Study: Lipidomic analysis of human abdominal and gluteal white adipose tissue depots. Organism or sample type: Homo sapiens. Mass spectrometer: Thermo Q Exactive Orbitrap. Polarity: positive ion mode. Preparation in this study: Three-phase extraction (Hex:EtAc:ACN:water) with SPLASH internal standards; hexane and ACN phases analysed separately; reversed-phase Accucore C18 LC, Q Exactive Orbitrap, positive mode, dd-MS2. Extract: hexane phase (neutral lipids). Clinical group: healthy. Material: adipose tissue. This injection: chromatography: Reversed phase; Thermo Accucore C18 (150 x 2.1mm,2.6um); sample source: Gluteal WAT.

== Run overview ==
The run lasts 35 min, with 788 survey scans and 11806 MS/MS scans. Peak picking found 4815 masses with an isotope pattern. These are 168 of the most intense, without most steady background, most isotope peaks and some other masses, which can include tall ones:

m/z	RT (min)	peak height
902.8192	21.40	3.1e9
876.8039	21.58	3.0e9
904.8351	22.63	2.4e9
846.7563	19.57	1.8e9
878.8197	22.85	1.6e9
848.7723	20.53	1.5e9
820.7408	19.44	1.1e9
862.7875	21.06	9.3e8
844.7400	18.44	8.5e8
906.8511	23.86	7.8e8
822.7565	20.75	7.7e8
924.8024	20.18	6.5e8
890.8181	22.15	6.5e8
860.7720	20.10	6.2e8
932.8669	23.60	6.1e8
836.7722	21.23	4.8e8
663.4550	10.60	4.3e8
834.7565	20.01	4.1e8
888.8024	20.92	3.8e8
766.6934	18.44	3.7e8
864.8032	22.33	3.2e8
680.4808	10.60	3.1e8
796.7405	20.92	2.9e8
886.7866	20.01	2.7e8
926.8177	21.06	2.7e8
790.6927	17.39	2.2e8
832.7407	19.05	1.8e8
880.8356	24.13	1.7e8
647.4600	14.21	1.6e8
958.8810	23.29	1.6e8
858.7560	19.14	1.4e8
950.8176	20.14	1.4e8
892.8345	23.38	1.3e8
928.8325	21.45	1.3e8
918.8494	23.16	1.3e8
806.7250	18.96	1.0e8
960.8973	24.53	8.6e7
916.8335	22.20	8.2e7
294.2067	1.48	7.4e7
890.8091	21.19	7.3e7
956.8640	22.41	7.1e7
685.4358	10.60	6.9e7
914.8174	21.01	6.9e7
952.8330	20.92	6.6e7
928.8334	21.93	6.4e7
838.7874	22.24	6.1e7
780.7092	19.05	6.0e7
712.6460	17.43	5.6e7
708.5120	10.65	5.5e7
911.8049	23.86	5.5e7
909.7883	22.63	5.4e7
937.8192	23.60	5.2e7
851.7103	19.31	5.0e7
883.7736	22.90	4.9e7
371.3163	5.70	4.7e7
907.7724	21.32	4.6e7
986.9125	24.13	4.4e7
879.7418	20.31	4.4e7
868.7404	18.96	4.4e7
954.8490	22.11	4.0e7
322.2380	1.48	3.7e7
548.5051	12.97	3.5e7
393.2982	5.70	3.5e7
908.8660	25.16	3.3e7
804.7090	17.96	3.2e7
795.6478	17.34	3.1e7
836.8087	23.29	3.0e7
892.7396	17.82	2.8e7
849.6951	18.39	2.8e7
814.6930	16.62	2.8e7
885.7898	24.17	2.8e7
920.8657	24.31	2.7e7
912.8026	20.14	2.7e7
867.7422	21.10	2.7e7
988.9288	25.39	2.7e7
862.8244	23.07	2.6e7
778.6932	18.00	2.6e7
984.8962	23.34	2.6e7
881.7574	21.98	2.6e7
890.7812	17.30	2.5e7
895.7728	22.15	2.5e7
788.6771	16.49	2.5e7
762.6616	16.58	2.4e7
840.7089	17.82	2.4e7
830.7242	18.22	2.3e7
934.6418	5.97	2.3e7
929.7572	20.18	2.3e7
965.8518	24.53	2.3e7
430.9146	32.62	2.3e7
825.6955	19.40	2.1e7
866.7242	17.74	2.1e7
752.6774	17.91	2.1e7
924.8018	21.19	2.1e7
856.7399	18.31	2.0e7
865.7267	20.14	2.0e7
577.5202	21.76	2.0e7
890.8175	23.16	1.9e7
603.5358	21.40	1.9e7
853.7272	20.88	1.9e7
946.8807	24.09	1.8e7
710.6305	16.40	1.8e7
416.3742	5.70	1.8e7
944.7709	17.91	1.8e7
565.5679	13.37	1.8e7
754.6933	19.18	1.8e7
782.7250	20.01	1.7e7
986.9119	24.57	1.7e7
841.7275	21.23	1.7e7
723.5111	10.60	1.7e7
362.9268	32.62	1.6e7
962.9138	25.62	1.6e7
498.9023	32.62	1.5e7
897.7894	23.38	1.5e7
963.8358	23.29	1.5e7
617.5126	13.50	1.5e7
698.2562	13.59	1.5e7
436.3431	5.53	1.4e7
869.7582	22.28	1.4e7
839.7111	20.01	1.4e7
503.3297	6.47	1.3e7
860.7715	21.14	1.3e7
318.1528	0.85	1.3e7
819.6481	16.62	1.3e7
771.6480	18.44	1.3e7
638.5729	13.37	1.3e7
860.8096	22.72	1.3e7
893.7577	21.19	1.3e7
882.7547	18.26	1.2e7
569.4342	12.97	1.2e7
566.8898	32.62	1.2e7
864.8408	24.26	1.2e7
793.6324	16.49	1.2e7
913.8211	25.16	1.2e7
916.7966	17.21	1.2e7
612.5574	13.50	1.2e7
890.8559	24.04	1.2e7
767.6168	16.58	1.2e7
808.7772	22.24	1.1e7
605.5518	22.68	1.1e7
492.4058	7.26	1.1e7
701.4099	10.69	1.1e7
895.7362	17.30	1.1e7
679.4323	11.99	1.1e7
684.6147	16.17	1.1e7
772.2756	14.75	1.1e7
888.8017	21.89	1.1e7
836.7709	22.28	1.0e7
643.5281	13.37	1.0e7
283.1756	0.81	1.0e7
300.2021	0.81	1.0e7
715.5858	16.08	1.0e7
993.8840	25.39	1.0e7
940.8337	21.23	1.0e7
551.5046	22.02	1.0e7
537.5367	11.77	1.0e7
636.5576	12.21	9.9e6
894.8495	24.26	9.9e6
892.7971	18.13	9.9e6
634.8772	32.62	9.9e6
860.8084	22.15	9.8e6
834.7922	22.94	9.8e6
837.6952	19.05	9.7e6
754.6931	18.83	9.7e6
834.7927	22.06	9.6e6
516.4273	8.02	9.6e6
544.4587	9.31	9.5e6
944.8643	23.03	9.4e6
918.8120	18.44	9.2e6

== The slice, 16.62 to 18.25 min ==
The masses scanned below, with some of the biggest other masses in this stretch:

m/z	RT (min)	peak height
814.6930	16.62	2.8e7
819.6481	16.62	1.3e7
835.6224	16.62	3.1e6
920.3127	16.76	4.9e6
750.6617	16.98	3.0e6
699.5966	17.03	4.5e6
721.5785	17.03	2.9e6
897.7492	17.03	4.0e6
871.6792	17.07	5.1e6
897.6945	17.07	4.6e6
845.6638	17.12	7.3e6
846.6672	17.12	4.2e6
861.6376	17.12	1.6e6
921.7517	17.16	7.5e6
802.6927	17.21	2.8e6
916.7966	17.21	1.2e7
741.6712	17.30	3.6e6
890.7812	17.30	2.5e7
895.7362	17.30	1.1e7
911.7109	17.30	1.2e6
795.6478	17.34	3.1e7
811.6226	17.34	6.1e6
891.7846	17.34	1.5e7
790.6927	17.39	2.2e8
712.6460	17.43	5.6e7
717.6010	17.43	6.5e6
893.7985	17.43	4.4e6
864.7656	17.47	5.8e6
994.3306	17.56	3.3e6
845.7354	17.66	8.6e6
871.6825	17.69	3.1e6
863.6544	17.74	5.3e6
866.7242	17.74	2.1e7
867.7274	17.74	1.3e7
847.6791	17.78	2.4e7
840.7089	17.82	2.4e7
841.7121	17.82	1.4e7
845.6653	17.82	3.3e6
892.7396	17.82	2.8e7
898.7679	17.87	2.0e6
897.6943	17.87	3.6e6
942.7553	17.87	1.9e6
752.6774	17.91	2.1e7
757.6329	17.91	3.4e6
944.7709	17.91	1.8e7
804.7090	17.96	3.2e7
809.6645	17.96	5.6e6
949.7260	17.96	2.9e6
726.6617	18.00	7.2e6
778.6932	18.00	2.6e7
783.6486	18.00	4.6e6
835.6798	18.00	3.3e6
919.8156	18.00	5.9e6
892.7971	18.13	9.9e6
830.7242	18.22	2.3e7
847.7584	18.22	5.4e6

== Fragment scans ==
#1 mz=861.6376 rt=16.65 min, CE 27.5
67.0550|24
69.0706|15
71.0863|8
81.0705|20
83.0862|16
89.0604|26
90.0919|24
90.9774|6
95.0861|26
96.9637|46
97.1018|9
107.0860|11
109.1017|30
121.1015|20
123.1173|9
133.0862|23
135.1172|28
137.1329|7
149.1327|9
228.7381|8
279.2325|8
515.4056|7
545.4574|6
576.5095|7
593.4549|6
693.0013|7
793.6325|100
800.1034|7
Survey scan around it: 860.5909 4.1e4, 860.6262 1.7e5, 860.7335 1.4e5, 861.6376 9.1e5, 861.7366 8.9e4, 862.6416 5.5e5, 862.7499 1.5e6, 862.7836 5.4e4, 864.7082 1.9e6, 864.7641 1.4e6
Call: Ion formula C53H90KO6+; adduct and structure open. Class: Glycerolipids. Another ion of the same compound would help confirm this.
Peaks:
  67.0550: C5H7+
  69.0706: C5H9+
  71.0863: C5H11+
  81.0705: C6H9+
  83.0862: C6H11+
  95.0861: C7H11+
  97.1018: C7H13+
  107.0860: C8H11+
  109.1017: C8H13+
  137.1329: C10H17+
  279.2325: C18H31O2+
  545.4574: C35H61O4+

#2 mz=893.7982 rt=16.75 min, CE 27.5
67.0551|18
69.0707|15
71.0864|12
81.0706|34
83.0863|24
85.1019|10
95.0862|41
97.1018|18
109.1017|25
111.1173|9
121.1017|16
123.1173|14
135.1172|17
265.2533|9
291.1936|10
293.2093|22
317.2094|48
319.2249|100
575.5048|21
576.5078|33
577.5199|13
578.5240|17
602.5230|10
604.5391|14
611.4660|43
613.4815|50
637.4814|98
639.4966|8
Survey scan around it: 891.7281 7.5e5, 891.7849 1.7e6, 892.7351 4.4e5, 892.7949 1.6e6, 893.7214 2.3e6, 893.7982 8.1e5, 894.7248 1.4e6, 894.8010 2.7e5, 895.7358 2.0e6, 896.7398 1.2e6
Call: Best ion formula, uncertain: C55H106NO7+. What was isolated is the M+1 isotope of that ion. The spectrum may be mixed.

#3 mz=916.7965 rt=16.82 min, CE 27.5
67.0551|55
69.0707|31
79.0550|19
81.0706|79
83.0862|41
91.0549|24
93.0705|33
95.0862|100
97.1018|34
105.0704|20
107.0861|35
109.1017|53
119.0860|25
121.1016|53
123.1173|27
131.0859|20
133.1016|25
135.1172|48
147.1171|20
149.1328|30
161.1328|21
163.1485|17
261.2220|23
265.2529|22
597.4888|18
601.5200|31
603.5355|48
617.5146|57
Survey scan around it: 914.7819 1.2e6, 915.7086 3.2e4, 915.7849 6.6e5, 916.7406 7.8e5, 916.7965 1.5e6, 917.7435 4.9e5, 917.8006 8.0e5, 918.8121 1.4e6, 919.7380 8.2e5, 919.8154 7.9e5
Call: Best ion formula, uncertain: C57H106NO7+.
Peaks:
  67.0551: C5H7+
  69.0707: C5H9+
  79.0550: C6H7+
  81.0706: C6H9+
  83.0862: C6H11+
  91.0549: C7H7+
  93.0705: C7H9+
  95.0862: C7H11+
  97.1018: C7H13+
  105.0704: C8H9+
  107.0861: C8H11+
  109.1017: C8H13+
  119.0860: C9H11+
  131.0859: C10H11+
  133.1016: C10H13+
  147.1171: C11H15+
  161.1328: C12H17+
  163.1485: C12H19+
  261.2220: C18H29O+
  265.2529: C18H33O+
  601.5200: C39H69O4+

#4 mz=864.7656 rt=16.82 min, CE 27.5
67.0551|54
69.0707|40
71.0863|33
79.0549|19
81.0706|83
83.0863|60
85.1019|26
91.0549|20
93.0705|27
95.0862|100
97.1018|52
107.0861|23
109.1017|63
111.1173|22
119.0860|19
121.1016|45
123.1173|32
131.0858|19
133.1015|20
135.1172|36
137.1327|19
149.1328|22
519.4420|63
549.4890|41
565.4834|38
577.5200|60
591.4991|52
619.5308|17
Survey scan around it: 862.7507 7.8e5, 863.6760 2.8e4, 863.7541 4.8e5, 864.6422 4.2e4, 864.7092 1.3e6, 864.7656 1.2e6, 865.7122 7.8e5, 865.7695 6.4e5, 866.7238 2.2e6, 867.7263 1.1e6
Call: Likely formula C53H98O7 ([M+NH4]+, ion C53H102NO7+). Class: Glycerolipids. A better scan would help confirm this. The spectrum may be mixed.
Peaks:
  67.0551: C5H7+
  69.0707: C5H9+
  71.0863: C5H11+
  79.0549: C6H7+
  81.0706: C6H9+
  83.0863: C6H11+
  85.1019: C6H13+
  91.0549: C7H7+
  93.0705: C7H9+
  95.0862: C7H11+
  97.1018: C7H13+
  107.0861: C8H11+
  109.1017: C8H13+
  111.1173: C8H15+
  119.0860: C9H11+
  131.0858: C10H11+
  133.1015: C10H13+
  137.1327: C10H17+
  519.4420: C33H59O4+
  549.4890: C35H65O4+
  577.5200: C37H69O4+
  619.5308: C39H71O5+

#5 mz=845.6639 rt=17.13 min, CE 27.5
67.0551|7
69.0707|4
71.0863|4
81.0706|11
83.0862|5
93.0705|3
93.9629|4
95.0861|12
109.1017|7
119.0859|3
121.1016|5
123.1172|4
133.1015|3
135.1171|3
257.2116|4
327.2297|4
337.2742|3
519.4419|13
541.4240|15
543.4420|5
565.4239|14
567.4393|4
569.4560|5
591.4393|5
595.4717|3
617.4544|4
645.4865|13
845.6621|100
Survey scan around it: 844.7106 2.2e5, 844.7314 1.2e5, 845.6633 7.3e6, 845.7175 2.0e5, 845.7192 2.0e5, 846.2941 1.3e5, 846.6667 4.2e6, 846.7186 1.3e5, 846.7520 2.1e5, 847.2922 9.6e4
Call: Best ion formula, uncertain: C53H90NaO6+.
Peaks:
  67.0551: C5H7+
  69.0707: C5H9+
  71.0863: C5H11+
  81.0706: C6H9+
  83.0862: C6H11+
  93.0705: C7H9+
  95.0861: C7H11+
  109.1017: C8H13+
  119.0859: C9H11+
  133.1015: C10H13+
  257.2116: C15H29O3+
  541.4240: C33H58NaO4+
  565.4239: C35H58NaO4+
  567.4393: C35H60NaO4+
  569.4560: C35H62NaO4+
  591.4393: C37H60NaO4+
  595.4717: C37H64NaO4+
  645.4865: C41H66NaO4+
  845.6621: C53H90NaO6+ (precursor)

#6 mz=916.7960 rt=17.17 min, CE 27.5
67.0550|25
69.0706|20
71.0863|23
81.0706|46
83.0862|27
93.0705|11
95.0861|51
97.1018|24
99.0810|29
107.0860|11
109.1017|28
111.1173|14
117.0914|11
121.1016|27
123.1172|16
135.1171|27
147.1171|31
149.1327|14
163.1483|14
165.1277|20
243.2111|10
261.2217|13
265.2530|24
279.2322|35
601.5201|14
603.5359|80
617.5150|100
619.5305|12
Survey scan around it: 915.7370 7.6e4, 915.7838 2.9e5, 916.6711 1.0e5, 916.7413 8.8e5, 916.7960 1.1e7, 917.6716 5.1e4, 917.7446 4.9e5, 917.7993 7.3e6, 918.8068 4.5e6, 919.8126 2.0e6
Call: Best ion formula, uncertain: C57H106NO7+.
Peaks:
  67.0550: C5H7+
  69.0706: C5H9+
  71.0863: C5H11+
  81.0706: C6H9+
  83.0862: C6H11+
  93.0705: C7H9+
  95.0861: C7H11+
  97.1018: C7H13+
  99.0810: C6H11O+
  107.0860: C8H11+
  109.1017: C8H13+
  111.1173: C8H15+
  117.0914: C6H13O2+
  147.1171: C11H15+
  163.1483: C12H19+
  165.1277: C11H17O+
  243.2111: C18H27+
  261.2217: C18H29O+
  265.2530: C18H33O+
  279.2322: C18H31O2+
  601.5201: C39H69O4+
  603.5359: C39H71O4+
  617.5150: C39H69O5+

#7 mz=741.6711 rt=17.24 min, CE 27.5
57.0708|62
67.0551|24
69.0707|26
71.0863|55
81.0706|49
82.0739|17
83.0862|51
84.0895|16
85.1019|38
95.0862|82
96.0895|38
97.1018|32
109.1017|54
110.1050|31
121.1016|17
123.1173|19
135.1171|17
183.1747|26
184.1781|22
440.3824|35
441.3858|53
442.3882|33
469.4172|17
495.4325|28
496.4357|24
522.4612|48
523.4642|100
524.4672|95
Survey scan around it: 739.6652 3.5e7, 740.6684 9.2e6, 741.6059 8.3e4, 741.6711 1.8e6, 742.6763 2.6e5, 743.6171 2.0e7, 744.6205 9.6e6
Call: Best ion formula, uncertain: C44H89N2O6+. Another ion of the same compound would help confirm this.

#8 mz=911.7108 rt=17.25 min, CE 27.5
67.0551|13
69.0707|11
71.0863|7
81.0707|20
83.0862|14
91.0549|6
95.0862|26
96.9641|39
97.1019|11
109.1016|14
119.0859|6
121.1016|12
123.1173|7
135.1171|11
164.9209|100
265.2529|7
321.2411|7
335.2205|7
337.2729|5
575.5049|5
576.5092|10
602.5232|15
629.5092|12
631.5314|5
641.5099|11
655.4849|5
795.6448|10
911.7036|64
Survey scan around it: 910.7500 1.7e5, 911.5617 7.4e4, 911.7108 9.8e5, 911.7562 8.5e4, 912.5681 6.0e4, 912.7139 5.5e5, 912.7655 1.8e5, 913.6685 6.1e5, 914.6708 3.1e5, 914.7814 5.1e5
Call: Fragments with one fitting formula: 119.0859 C9H11+, 109.1016 C8H13+, 97.1019 C7H13+, 95.0862 C7H11+, 91.0549 C7H7+, 83.0862 C6H11+, 81.0707 C6H9+, 71.0863 C5H11+, 69.0707 C5H9+, 67.0551 C5H7+. Formula: undetermined. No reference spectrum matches.

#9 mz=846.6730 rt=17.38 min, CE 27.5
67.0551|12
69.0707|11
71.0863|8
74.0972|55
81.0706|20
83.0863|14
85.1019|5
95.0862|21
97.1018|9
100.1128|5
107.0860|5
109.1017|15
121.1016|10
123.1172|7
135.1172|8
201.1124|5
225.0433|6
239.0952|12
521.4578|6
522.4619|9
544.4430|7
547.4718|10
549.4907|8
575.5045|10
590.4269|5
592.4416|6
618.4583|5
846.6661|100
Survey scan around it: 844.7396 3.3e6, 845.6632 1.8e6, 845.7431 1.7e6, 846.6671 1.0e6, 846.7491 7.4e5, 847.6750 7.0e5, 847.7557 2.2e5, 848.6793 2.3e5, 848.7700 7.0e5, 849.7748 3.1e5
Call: Fragments with one fitting formula: 109.1017 C8H13+, 107.0860 C8H11+, 100.1128 C6H14N+, 97.1018 C7H13+, 95.0862 C7H11+, 85.1019 C6H13+, 83.0863 C6H11+, 81.0706 C6H9+, 74.0972 C4H12N+, 71.0863 C5H11+, 69.0707 C5H9+, 67.0551 C5H7+. Formula: undetermined. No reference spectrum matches.

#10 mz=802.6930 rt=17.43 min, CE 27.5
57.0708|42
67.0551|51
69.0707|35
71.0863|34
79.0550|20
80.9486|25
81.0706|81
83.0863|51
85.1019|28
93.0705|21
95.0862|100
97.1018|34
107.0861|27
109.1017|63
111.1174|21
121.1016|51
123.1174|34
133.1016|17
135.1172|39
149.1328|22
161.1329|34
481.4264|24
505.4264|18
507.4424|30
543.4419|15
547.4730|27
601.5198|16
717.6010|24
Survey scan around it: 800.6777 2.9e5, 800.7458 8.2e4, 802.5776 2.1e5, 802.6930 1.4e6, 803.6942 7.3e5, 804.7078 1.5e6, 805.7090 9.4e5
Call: Likely formula C50H88O6 ([M+NH4]+, ion C50H92NO6+). Class: Glycerolipids.
Peaks:
  57.0708: C4H9+
  67.0551: C5H7+
  69.0707: C5H9+
  71.0863: C5H11+
  79.0550: C6H7+
  81.0706: C6H9+
  83.0863: C6H11+
  85.1019: C6H13+
  93.0705: C7H9+
  95.0862: C7H11+
  97.1018: C7H13+
  107.0861: C8H11+
  109.1017: C8H13+
  111.1174: C8H15+
  133.1016: C10H13+
  161.1329: C12H17+
  481.4264: C30H57O4+
  505.4264: C32H57O4+
  507.4424: C32H59O4+
  543.4419: C35H59O4+
  547.4730: C35H63O4+

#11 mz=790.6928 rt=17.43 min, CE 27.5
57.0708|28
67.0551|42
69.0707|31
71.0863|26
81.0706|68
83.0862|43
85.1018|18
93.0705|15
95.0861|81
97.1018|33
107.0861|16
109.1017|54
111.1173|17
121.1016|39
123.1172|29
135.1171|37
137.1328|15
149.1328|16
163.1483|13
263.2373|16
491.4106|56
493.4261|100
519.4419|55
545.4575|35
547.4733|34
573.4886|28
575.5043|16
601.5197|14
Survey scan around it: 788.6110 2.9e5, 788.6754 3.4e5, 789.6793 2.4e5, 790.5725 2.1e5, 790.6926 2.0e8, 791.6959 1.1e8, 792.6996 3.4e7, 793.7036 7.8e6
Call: Lipid: TG 46:3 (C49H88O6, [M+NH4]+).
Peaks:
  57.0708: C4H9+
  67.0551: C5H7+
  69.0707: C5H9+
  71.0863: C5H11+
  81.0706: C6H9+
  83.0862: C6H11+
  85.1018: C6H13+
  93.0705: C7H9+
  95.0861: C7H11+
  97.1018: C7H13+
  107.0861: C8H11+
  109.1017: C8H13+
  111.1173: C8H15+
  137.1328: C10H17+
  163.1483: C12H19+
  263.2373: C18H31O+
  491.4106: C31H55O4+
  493.4261: C31H57O4+
  519.4419: C33H59O4+
  545.4575: C35H61O4+
  547.4733: C35H63O4+
  573.4886: C37H65O4+
  575.5043: C37H67O4+

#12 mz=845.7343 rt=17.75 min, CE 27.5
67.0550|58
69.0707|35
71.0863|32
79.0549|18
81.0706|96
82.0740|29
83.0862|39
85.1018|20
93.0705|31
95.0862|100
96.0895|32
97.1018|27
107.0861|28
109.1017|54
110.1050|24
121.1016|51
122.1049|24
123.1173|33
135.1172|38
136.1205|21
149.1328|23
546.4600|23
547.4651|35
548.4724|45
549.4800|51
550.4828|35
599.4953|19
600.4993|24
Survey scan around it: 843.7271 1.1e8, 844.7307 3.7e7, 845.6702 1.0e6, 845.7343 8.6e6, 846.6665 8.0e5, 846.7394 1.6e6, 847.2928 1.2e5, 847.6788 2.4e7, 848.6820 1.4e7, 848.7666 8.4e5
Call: Ion formula C52H97N2O6+; adduct and structure open. Another ion of the same compound would help confirm this.
Peaks:
  67.0550: C5H7+
  69.0707: C5H9+
  71.0863: C5H11+
  79.0549: C6H7+
  81.0706: C6H9+
  83.0862: C6H11+
  85.1018: C6H13+
  93.0705: C7H9+
  95.0862: C7H11+
  97.1018: C7H13+
  107.0861: C8H11+
  109.1017: C8H13+
  599.4953: C38H65NO4+•

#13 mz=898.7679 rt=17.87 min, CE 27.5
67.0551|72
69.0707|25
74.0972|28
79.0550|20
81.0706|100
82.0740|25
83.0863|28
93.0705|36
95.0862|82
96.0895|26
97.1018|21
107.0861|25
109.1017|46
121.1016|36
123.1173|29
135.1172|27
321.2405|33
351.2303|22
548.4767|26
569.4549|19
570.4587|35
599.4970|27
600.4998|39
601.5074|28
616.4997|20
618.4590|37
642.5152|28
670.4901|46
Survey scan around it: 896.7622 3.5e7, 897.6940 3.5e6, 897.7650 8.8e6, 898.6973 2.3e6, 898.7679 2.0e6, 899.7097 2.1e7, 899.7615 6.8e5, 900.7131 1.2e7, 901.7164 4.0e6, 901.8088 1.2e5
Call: Fragments with one fitting formula: 109.1017 C8H13+, 107.0861 C8H11+, 97.1018 C7H13+, 95.0862 C7H11+, 93.0705 C7H9+, 83.0863 C6H11+, 81.0706 C6H9+, 79.0550 C6H7+, 74.0972 C4H12N+, 69.0707 C5H9+, 67.0551 C5H7+. Formula: undetermined. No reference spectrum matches. The spectrum may be mixed.

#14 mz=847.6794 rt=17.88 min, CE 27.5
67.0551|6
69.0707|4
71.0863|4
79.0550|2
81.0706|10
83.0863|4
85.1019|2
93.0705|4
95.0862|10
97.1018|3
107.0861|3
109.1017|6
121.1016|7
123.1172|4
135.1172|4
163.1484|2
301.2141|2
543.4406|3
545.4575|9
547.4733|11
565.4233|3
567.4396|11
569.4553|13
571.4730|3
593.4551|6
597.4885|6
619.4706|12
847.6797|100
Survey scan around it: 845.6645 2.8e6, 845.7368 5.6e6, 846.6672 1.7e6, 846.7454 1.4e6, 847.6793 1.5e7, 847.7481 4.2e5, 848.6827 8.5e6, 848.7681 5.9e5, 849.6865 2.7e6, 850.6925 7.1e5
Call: Likely formula C53H92O6 ([M+Na]+, ion C53H92NaO6+). Class: Glycerolipids.
Peaks:
  67.0551: C5H7+
  69.0707: C5H9+
  71.0863: C5H11+
  79.0550: C6H7+
  81.0706: C6H9+
  83.0863: C6H11+
  85.1019: C6H13+
  93.0705: C7H9+
  95.0862: C7H11+
  97.1018: C7H13+
  107.0861: C8H11+
  109.1017: C8H13+
  163.1484: C12H19+
  543.4406: C33H60NaO4+
  567.4396: C35H60NaO4+
  569.4553: C35H62NaO4+
  593.4551: C37H62NaO4+
  597.4885: C37H66NaO4+
  847.6797: C53H92NaO6+ (precursor)

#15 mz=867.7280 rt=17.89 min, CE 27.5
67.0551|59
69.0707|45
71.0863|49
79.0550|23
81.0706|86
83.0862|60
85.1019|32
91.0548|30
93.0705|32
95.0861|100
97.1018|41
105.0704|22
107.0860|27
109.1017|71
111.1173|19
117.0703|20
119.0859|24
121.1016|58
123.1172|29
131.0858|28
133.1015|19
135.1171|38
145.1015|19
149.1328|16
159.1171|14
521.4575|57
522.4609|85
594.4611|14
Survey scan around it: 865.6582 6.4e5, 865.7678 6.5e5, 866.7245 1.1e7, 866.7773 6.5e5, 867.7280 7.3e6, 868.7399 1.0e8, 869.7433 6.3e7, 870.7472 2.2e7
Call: Best ion formula, uncertain: C55H96NO6+.

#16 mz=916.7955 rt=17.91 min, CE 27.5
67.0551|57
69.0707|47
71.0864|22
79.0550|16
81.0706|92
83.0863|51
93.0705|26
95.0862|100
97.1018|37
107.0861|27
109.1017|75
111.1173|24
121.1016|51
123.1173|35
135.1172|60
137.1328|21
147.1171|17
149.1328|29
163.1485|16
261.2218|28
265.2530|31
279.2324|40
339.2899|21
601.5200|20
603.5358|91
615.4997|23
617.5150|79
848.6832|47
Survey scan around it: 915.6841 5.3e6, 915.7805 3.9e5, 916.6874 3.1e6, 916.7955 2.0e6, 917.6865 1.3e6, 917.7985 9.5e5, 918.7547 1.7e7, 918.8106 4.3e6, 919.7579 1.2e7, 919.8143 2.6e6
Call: Best ion formula, uncertain: C57H106NO7+. The spectrum may be mixed.
Peaks:
  67.0551: C5H7+
  69.0707: C5H9+
  71.0864: C5H11+
  79.0550: C6H7+
  81.0706: C6H9+
  83.0863: C6H11+
  93.0705: C7H9+
  95.0862: C7H11+
  97.1018: C7H13+
  107.0861: C8H11+
  109.1017: C8H13+
  111.1173: C8H15+
  137.1328: C10H17+
  147.1171: C11H15+
  163.1485: C12H19+
  261.2218: C18H29O+
  265.2530: C18H33O+
  279.2324: C18H31O2+
  339.2899: C21H39O3+
  601.5200: C39H69O4+
  603.5358: C39H71O4+
  615.4997: C39H67O5+
  617.5150: C39H69O5+

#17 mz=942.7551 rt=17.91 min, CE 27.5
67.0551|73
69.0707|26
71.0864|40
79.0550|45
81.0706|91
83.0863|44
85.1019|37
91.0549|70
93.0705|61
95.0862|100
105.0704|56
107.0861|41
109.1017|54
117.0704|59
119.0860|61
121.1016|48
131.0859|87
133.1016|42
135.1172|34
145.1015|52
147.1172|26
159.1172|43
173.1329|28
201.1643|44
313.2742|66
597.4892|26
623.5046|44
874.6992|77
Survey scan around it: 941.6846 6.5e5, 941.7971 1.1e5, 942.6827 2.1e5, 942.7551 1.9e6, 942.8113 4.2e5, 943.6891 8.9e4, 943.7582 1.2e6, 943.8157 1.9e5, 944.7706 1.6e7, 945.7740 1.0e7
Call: Likely formula C61H96O6 ([M+NH4]+, ion C61H100NO6+). Class: Glycerolipids.
Peaks:
  67.0551: C5H7+
  69.0707: C5H9+
  71.0864: C5H11+
  79.0550: C6H7+
  81.0706: C6H9+
  83.0863: C6H11+
  85.1019: C6H13+
  91.0549: C7H7+
  93.0705: C7H9+
  95.0862: C7H11+
  105.0704: C8H9+
  107.0861: C8H11+
  109.1017: C8H13+
  117.0704: C9H9+
  119.0860: C9H11+
  131.0859: C10H11+
  133.1016: C10H13+
  145.1015: C11H13+
  147.1172: C11H15+
  159.1172: C12H15+
  173.1329: C13H17+
  201.1643: C15H21+
  313.2742: C19H37O3+
  597.4892: C39H65O4+
  623.5046: C41H67O4+

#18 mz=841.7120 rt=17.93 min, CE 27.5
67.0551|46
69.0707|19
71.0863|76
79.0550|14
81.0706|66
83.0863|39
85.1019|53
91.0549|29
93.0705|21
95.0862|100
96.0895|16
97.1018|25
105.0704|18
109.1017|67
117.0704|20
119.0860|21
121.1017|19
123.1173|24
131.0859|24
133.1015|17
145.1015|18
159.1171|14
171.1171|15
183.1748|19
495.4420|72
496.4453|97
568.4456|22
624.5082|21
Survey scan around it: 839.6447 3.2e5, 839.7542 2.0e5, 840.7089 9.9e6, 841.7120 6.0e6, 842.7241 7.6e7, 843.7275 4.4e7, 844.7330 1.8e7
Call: Best ion formula, uncertain: C53H94NO6+.

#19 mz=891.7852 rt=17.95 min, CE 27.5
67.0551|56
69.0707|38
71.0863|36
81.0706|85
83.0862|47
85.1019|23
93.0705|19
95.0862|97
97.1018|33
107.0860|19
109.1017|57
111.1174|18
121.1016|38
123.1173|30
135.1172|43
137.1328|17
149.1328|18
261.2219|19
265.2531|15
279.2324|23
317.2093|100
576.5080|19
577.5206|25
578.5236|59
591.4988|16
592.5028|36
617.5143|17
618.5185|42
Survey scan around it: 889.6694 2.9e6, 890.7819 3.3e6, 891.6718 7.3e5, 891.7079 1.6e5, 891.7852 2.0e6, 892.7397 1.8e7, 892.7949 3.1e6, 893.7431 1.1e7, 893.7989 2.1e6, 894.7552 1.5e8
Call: Ion formula C55H104NO7+; adduct and structure open. Class: Glycerolipids. What was isolated is the M+1 isotope of that ion.

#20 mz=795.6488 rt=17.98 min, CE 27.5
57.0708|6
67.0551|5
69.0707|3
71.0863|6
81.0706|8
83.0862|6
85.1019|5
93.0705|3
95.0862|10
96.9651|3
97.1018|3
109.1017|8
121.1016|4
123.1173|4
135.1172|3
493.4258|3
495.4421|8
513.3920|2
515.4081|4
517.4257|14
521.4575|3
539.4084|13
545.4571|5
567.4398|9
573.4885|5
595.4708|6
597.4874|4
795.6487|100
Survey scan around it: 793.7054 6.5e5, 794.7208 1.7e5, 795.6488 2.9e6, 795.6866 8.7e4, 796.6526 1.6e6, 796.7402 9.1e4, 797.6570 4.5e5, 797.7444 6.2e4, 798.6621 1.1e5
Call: This mass peaks at the same time as that of scan 11, and together they fit one molecule, C49H88O6, as [M+NH4]+ there and [M+Na]+ here. So this ion is probably C49H88NaO6+.
Peaks:
  57.0708: C4H9+
  67.0551: C5H7+
  69.0707: C5H9+
  71.0863: C5H11+
  81.0706: C6H9+
  83.0862: C6H11+
  85.1019: C6H13+
  93.0705: C7H9+
  95.0862: C7H11+
  97.1018: C7H13+
  109.1017: C8H13+
  493.4258: C29H58NaO4+
  515.4081: C31H56NaO4+
  517.4257: C31H58NaO4+
  539.4084: C33H56NaO4+
  545.4571: C33H62NaO4+
  567.4398: C35H60NaO4+
  573.4885: C35H66NaO4+
  595.4708: C37H64NaO4+
  597.4874: C37H66NaO4+
  795.6487: C49H88NaO6+ (precursor)

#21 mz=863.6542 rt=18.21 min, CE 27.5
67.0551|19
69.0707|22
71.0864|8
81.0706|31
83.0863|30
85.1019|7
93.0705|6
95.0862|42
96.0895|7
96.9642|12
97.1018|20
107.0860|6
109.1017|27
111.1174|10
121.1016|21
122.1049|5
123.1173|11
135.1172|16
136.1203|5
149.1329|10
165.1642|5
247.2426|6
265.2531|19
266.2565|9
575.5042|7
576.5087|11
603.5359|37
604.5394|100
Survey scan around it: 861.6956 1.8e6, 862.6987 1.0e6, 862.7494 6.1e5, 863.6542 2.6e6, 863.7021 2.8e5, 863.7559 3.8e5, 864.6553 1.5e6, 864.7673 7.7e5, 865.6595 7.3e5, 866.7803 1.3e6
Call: This mass peaks at the same time as that of scan 14, and together they fit one molecule, C53H92O6, as [M+Na]+ there and [M+K]+ here. So this ion is probably C53H92KO6+.
Peaks:
  67.0551: C5H7+
  69.0707: C5H9+
  71.0864: C5H11+
  81.0706: C6H9+
  83.0863: C6H11+
  85.1019: C6H13+
  93.0705: C7H9+
  95.0862: C7H11+
  97.1018: C7H13+
  107.0860: C8H11+
  109.1017: C8H13+
  111.1174: C8H15+
  165.1642: C12H21+
  247.2426: C18H31+
  265.2531: C18H33O+
  603.5359: C39H71O4+
  604.5394: C41H73K+•

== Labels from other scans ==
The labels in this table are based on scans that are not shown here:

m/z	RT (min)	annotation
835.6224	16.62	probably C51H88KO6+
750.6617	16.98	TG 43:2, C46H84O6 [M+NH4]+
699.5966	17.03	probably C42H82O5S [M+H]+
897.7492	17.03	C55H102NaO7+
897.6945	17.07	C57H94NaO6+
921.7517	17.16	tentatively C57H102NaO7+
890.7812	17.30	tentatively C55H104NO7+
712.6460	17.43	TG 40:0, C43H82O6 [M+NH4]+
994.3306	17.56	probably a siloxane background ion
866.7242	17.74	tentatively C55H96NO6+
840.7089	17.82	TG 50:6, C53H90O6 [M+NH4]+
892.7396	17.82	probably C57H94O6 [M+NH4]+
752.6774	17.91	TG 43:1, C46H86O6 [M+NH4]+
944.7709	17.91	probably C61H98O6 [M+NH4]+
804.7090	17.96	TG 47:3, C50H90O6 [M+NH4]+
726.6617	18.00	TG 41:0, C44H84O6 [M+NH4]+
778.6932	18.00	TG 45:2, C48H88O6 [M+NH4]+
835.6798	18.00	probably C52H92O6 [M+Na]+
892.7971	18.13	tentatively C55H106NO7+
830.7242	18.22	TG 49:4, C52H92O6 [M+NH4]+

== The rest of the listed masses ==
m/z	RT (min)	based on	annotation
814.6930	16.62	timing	probably [M+NH4]+ of the molecule that gives 835.6224 (C51H88O6)
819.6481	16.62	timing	probably [M+Na]+ of the molecule that gives 835.6224 (C51H88O6)
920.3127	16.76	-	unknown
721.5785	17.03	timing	probably [M+Na]+ of the molecule that gives 699.5966 (C42H82O5S)
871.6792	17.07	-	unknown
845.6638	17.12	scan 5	tentatively C53H90NaO6+
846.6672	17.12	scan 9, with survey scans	probably an isotope peak of 845.6638
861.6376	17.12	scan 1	probably C53H90KO6+
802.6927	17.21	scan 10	probably C50H88O6 [M+NH4]+
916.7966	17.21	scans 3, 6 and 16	tentatively C57H106NO7+
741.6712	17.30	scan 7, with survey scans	probably an isotope peak of 738.6617, and not the ion that its scan alone suggests
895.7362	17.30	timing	probably [M+Na]+ of the molecule that gives 890.7812 (tentatively C55H100O7)
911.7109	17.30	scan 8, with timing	probably [M+K]+ of the molecule that gives 890.7812 (tentatively C55H100O7)
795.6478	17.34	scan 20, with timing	probably [M+Na]+ of the molecule that gives 790.6927 (TG 46:3)
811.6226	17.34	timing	probably [M+K]+ of the molecule that gives 790.6927 (TG 46:3)
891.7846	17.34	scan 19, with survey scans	probably an isotope peak of 890.7812
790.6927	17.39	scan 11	TG 46:3, C49H88O6 [M+NH4]+
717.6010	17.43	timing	probably [M+Na]+ of the molecule that gives 712.6460 (TG 40:0)
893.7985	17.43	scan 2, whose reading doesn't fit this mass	unknown
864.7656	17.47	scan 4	probably C53H98O7 [M+NH4]+ (the spectrum may be mixed)
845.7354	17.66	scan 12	probably C52H97N2O6+
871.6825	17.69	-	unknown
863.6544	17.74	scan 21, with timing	probably [M+K]+ of the molecule that gives 847.6791 (C53H92O6)
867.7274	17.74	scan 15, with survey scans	probably an isotope peak of 866.7242
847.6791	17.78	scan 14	probably C53H92O6 [M+Na]+
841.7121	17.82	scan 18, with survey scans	probably an isotope peak of 840.7089
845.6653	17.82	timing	probably [M+Na]+ of the molecule that gives 840.7089 (TG 50:6)
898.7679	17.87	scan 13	unknown
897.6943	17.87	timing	probably [M+Na]+ of the molecule that gives 892.7396 (C57H94O6)
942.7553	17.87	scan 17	probably C61H96O6 [M+NH4]+
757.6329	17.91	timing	probably [M+Na]+ of the molecule that gives 752.6774 (TG 43:1)
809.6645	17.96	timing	probably [M+Na]+ of the molecule that gives 804.7090 (TG 47:3)
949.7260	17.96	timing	probably [M+Na]+ of the molecule that gives 944.7709 (C61H98O6)
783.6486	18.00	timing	probably [M+Na]+ of the molecule that gives 778.6932 (TG 45:2)
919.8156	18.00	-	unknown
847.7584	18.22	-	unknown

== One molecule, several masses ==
- At 16.62 min, 3 masses probably come from one molecule, C51H88O6: 835.6224 [M+K]+, 819.6481 [M+Na]+ and 814.6930 [M+NH4]+.
- At 17.03 min, 2 masses probably come from one molecule, C42H82O5S: 699.5966 [M+H]+ and 721.5785 [M+Na]+.
- At 17.30 min, 3 masses probably come from one molecule, C55H100O7: 890.7812 [M+NH4]+, 895.7362 [M+Na]+ and 911.7109 [M+K]+.
- At 17.39 min, 3 masses probably come from one molecule, TG 46:3 (C49H88O6): 790.6927 [M+NH4]+, 795.6478 [M+Na]+ and 811.6226 [M+K]+.
- At 17.43 min, 2 masses probably come from one molecule, TG 40:0 (C43H82O6): 712.6460 [M+NH4]+ and 717.6010 [M+Na]+.
- At 17.78 min, 2 masses probably come from one molecule, C53H92O6: 847.6791 [M+Na]+ and 863.6544 [M+K]+.
- At 17.82 min, 2 masses probably come from one molecule, TG 50:6 (C53H90O6): 840.7089 [M+NH4]+ and 845.6653 [M+Na]+.
- At 17.82 min, 2 masses probably come from one molecule, C57H94O6: 892.7396 [M+NH4]+ and 897.6943 [M+Na]+.
- At 17.91 min, 2 masses probably come from one molecule, TG 43:1 (C46H86O6): 752.6774 [M+NH4]+ and 757.6329 [M+Na]+.
- At 17.91 min, 2 masses probably come from one molecule, C61H98O6: 944.7709 [M+NH4]+ and 949.7260 [M+Na]+.
- At 17.96 min, 2 masses probably come from one molecule, TG 47:3 (C50H90O6): 804.7090 [M+NH4]+ and 809.6645 [M+Na]+.
- At 18.00 min, 2 masses probably come from one molecule, TG 45:2 (C48H88O6): 778.6932 [M+NH4]+ and 783.6486 [M+Na]+.